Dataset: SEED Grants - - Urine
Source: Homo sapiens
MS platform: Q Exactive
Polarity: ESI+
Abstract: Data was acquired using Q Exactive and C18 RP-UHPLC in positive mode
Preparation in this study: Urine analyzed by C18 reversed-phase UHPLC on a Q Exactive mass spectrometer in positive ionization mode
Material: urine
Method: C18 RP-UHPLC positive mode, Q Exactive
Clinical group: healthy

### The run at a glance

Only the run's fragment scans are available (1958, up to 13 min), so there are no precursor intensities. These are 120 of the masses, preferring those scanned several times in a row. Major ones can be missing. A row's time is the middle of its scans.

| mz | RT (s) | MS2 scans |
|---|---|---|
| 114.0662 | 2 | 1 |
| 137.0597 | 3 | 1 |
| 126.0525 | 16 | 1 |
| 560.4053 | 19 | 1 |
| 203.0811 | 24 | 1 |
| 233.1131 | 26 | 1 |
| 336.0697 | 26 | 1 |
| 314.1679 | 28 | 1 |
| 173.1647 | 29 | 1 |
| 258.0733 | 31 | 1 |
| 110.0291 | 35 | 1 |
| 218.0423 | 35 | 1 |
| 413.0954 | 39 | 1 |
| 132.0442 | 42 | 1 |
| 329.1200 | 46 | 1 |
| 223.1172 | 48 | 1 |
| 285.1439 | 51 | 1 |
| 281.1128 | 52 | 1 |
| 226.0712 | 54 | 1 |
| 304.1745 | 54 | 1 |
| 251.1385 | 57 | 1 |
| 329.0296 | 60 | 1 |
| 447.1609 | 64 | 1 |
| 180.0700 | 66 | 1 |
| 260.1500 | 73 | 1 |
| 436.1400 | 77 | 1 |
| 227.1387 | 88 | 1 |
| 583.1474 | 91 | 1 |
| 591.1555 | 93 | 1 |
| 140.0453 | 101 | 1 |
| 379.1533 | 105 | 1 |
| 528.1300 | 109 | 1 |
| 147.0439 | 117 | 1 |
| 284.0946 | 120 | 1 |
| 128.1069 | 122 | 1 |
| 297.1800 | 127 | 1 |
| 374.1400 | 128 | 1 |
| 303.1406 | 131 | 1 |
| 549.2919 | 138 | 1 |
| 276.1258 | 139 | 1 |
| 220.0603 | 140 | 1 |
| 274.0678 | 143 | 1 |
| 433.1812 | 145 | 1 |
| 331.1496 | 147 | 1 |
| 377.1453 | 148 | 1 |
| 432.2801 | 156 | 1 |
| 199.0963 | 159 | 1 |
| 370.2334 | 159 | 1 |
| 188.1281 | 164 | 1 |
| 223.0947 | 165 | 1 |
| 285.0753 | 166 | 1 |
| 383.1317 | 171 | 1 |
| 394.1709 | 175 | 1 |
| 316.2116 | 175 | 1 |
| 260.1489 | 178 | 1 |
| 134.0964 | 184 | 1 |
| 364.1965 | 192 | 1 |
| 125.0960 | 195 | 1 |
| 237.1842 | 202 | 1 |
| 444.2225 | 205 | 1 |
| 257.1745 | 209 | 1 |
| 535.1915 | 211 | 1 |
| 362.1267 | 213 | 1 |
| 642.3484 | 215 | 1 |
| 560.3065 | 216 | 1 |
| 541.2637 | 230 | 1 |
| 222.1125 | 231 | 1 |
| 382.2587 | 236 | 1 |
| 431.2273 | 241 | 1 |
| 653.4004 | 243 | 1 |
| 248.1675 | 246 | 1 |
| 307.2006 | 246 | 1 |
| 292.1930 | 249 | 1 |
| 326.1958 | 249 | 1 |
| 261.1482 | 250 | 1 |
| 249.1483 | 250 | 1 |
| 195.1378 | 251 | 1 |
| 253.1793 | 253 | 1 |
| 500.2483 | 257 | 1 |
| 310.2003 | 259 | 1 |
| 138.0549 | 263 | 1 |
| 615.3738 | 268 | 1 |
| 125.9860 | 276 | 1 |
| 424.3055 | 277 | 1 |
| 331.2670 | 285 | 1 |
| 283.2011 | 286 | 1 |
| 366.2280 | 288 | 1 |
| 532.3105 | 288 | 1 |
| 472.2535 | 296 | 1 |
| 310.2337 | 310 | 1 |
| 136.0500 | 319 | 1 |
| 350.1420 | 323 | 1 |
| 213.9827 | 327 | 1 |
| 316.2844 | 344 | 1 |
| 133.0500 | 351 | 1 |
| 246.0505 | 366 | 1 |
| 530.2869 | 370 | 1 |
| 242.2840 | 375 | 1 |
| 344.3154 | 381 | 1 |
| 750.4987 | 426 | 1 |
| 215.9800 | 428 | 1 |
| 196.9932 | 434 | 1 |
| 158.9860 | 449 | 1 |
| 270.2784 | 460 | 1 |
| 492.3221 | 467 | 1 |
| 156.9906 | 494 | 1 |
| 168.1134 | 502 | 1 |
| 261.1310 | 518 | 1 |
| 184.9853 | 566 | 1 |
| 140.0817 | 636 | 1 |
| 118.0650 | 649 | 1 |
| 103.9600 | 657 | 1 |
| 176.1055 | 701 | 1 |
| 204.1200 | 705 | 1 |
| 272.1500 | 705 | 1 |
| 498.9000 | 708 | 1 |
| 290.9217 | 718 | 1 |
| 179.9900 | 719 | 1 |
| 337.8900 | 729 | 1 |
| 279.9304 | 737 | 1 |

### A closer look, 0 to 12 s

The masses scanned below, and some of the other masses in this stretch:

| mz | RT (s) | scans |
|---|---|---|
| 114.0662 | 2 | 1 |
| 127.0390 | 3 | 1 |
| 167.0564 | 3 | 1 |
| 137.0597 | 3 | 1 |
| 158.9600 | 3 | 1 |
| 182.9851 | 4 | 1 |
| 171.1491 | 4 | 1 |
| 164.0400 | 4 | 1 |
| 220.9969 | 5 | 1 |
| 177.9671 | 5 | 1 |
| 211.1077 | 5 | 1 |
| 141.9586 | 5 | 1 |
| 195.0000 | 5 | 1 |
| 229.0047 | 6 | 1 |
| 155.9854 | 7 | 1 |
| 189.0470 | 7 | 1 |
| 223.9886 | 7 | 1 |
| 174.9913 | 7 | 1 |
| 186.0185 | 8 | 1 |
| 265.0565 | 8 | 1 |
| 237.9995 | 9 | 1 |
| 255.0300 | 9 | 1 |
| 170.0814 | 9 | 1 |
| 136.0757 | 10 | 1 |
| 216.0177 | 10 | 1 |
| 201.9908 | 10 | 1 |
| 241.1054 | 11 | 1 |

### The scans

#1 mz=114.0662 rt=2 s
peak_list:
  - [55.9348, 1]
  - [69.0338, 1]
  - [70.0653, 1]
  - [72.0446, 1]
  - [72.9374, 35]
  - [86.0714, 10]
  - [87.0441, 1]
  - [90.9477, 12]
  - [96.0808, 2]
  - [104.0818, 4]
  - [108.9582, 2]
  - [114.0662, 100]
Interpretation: Composition C4H8N3O+; not identified further. This scan alone may not settle the call.

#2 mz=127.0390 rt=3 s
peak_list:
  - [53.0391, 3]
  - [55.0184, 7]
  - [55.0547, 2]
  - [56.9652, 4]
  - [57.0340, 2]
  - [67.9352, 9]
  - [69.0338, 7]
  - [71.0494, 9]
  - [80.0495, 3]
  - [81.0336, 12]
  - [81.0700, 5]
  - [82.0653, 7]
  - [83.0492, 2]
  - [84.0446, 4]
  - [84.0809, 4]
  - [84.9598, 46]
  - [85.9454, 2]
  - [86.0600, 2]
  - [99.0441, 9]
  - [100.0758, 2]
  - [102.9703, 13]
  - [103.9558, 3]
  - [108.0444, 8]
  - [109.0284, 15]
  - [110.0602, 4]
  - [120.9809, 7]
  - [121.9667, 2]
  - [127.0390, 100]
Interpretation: Composition C6H7O3+; not identified further. This scan alone may not settle the call.

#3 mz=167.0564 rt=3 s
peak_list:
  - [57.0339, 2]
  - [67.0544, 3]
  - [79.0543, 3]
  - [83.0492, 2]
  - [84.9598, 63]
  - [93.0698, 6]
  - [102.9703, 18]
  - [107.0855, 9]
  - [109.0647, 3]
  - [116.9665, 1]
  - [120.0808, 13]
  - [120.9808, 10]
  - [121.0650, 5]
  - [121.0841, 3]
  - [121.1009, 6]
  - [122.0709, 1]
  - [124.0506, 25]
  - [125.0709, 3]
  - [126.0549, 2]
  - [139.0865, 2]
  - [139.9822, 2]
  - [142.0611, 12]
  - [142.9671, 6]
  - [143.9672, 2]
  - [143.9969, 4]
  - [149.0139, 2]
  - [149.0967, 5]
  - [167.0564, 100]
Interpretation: C6H7N4O2+; most likely C6H6N4O2 as [M+H]+. No structure assigned.

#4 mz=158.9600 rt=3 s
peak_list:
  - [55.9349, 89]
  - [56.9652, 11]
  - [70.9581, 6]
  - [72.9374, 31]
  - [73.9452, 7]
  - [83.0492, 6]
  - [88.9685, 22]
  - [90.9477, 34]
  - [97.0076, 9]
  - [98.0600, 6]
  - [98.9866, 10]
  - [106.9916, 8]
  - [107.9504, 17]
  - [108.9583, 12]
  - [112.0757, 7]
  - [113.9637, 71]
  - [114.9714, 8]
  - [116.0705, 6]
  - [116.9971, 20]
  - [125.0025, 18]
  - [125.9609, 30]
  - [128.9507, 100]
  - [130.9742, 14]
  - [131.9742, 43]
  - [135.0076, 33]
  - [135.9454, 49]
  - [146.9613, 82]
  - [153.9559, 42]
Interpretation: Reads as inorganic or metal-containing ion. Confidence 0.80.

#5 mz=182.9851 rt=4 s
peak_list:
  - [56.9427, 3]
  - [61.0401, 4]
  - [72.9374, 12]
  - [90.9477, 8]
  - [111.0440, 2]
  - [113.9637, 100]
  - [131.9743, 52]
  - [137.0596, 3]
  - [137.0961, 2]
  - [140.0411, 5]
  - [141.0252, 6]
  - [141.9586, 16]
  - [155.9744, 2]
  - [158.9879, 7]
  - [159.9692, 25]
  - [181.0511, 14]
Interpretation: Reads as inorganic or metal-containing ion. Confidence 0.80.

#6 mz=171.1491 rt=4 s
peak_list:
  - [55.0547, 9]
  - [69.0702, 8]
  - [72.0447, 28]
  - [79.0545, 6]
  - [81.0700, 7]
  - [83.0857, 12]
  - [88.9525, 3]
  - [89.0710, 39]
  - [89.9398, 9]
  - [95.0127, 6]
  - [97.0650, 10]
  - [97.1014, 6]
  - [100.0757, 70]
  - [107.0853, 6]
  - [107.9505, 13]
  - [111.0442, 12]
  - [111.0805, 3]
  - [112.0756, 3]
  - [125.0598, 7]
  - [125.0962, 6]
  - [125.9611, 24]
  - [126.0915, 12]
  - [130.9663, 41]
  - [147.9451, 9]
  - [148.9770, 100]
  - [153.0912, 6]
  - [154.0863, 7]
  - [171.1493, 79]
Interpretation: Tentative composition C9H19N2O+.

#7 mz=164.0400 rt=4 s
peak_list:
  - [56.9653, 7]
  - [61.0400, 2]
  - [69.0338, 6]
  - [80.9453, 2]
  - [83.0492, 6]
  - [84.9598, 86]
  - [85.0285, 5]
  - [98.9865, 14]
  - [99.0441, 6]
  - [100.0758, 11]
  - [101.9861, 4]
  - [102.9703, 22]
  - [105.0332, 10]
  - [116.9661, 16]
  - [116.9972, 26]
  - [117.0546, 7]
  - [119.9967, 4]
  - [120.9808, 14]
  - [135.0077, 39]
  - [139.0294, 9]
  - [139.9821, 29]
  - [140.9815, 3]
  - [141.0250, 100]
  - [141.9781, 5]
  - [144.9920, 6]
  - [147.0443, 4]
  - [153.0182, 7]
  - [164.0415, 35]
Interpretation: No formula scored well. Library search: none.

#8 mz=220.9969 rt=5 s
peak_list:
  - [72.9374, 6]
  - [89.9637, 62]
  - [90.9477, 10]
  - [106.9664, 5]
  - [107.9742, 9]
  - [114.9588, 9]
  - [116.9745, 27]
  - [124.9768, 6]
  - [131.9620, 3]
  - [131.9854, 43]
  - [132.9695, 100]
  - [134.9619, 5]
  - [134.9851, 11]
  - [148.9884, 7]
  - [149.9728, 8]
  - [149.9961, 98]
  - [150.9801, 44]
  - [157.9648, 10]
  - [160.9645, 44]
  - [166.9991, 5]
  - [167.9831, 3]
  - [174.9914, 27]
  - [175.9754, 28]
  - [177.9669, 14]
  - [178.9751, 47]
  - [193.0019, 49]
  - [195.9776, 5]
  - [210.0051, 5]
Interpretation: Reads as inorganic or metal-containing ion. Confidence 0.80.

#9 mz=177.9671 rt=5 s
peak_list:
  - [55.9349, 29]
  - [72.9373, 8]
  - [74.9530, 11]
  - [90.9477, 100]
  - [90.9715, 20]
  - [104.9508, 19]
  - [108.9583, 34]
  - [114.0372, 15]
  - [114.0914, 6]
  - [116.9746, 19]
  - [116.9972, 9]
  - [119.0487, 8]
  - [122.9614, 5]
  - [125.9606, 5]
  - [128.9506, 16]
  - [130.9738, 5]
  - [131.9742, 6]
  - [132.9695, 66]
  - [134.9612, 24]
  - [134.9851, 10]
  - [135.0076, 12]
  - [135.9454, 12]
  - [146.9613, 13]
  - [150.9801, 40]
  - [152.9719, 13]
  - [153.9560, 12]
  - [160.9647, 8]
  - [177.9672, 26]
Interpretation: Reads as inorganic or metal-containing ion. Confidence 0.80.

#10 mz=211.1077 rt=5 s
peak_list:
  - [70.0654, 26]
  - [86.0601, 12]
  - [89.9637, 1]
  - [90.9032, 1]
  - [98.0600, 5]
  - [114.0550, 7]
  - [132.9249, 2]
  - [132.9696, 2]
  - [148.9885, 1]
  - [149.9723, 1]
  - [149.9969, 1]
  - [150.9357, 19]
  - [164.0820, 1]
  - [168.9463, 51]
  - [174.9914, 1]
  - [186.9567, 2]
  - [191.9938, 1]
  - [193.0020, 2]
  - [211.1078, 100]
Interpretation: C10H15N2O3+; most likely C10H14N2O3 as [M+H]+. No structure assigned.

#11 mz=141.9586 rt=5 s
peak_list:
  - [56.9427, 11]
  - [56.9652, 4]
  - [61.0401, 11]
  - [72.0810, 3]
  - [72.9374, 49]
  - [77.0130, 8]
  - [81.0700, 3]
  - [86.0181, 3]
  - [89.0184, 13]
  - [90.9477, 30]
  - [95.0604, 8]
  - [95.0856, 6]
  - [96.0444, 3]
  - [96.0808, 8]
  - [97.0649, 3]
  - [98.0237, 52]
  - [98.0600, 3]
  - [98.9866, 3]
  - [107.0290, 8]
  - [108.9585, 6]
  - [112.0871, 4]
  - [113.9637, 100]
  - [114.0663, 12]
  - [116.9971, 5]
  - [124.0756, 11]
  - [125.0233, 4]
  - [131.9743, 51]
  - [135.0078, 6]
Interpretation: Probably not a sample metabolite as such: iron adduct ion, FeC3H4NO2+. Confidence 0.95.

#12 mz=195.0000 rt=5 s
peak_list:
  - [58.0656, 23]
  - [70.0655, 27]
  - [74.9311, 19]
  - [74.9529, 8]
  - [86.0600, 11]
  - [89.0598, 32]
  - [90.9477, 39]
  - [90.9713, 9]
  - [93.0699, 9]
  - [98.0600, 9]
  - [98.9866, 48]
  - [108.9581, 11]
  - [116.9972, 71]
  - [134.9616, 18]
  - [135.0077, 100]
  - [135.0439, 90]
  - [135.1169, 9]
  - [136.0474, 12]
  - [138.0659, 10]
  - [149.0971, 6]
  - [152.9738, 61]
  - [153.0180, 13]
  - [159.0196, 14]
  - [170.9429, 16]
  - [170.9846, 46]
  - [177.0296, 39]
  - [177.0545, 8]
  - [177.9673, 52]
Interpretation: Probably not a sample metabolite as such: calcium adduct ion, CaC4H11O4S+. Confidence 0.53.

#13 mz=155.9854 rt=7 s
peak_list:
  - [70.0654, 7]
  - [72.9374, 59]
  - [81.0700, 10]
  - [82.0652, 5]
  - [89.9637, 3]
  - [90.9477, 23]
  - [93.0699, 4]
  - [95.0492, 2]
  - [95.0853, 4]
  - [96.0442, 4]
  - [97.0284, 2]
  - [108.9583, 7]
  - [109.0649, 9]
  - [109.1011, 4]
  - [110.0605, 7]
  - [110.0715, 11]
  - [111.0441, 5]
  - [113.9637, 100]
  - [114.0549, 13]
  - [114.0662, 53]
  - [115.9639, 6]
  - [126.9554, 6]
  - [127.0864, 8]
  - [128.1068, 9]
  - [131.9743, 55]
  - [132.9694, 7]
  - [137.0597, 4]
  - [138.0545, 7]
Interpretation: Probably not a sample metabolite as such: iron adduct ion, FeC3H6N3O+. Confidence 0.97.

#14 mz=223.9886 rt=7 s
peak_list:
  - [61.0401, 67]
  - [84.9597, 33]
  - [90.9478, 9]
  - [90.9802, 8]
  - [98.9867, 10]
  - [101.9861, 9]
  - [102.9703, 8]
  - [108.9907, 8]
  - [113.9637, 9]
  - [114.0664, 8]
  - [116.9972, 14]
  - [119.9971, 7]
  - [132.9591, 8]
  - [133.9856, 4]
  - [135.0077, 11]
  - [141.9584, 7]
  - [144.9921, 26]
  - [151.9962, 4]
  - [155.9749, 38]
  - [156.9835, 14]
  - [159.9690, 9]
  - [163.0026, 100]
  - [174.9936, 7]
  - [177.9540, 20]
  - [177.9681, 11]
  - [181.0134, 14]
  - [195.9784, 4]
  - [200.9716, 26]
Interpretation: Reads as inorganic or metal-containing ion. This scan alone may not settle the call. Confidence 0.78.

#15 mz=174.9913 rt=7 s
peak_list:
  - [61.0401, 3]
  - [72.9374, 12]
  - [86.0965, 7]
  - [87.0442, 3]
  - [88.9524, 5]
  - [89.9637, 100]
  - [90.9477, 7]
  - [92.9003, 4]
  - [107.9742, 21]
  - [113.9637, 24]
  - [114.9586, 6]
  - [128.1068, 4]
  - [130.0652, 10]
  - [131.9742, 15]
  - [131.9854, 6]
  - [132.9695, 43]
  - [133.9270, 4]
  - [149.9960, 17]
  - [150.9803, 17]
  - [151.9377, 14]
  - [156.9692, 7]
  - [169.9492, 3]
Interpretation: Reads as inorganic or metal-containing ion. Confidence 0.80.

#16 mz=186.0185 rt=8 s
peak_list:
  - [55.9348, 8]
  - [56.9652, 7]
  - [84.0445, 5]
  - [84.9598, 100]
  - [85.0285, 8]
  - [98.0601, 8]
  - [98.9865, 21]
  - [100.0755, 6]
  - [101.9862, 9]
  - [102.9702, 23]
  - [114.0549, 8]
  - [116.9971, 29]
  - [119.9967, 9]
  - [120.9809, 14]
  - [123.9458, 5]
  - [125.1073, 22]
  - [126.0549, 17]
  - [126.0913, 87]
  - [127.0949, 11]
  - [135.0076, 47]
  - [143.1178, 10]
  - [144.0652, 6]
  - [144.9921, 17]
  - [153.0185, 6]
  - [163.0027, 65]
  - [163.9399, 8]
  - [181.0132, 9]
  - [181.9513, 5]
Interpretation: No formula scored well. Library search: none.

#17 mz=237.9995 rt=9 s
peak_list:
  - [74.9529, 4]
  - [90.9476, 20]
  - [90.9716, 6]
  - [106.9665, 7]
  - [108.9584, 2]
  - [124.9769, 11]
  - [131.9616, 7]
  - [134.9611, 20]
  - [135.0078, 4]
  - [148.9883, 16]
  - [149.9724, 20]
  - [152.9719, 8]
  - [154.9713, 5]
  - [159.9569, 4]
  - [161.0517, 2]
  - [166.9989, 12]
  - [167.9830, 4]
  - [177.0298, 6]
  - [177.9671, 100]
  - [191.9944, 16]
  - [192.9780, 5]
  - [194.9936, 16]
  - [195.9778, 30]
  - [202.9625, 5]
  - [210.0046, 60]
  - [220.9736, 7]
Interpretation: Reads as inorganic or metal-containing ion. Confidence 0.80.

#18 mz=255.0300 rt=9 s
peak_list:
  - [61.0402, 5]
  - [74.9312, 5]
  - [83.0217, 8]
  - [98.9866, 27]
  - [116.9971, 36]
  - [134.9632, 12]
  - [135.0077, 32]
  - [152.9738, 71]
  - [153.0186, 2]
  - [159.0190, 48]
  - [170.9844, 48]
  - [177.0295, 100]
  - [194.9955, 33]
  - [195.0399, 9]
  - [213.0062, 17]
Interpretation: Reads as inorganic or metal-containing ion. This scan alone may not settle the call. Confidence 0.66.

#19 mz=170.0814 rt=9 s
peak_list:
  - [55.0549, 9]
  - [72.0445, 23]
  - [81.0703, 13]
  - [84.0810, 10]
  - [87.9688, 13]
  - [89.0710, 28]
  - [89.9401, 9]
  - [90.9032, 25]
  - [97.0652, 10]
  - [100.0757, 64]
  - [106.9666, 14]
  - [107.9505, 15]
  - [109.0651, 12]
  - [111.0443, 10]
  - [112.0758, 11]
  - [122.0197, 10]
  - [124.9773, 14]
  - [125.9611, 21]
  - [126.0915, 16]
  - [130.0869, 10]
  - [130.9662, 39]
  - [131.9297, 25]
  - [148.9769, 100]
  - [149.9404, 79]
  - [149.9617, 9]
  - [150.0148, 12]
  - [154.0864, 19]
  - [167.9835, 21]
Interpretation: Tentative composition C8H12NO3+. This scan alone may not settle the call. Much of the strong signal is not assigned to this ion.

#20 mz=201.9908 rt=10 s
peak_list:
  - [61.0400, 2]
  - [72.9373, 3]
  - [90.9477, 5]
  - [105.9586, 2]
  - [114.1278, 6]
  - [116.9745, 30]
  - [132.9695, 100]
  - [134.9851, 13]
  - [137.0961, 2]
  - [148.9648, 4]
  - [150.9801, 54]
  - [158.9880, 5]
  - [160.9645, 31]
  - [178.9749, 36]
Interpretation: Reads as inorganic or metal-containing ion. Confidence 0.80.

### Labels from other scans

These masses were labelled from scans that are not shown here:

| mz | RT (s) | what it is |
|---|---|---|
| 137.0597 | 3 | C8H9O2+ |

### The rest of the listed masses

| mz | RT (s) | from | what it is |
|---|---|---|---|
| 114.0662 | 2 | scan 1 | probably C4H8N3O+ |
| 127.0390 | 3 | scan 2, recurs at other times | probably C6H7O3+ (perhaps background, or a peak's tail) |
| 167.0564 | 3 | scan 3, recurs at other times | probably C6H6N4O2 [M+H]+ (perhaps background, or a peak's tail) |
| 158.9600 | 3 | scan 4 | probably an inorganic or metal-containing ion |
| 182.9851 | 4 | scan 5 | probably an inorganic or metal-containing ion |
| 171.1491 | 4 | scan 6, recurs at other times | tentatively C9H19N2O+ (perhaps background, or a peak's tail) |
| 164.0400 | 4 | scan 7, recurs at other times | unknown (perhaps background, or a peak's tail) |
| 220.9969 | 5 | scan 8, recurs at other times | probably an inorganic or metal-containing ion (perhaps background, or a peak's tail) |
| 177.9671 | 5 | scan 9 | probably an inorganic or metal-containing ion |
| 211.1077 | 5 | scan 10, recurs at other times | probably C10H14N2O3 [M+H]+ (perhaps background, or a peak's tail) |
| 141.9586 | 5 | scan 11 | probably an iron adduct ion |
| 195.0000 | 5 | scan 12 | probably a calcium adduct ion |
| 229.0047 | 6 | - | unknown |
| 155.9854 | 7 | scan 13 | probably an iron adduct ion |
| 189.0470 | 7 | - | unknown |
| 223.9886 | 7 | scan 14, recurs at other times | probably an inorganic or metal-containing ion (perhaps background, or a peak's tail) |
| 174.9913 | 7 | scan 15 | probably an inorganic or metal-containing ion |
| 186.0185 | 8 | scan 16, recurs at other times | unknown (perhaps background, or a peak's tail) |
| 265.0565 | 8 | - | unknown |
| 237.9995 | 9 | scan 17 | probably an inorganic or metal-containing ion |
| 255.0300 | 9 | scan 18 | probably an inorganic or metal-containing ion |
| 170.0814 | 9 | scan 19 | tentatively C8H12NO3+ (the spectrum may be mixed) |
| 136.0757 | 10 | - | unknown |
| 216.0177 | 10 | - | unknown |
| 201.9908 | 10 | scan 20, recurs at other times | probably an inorganic or metal-containing ion (perhaps background, or a peak's tail) |
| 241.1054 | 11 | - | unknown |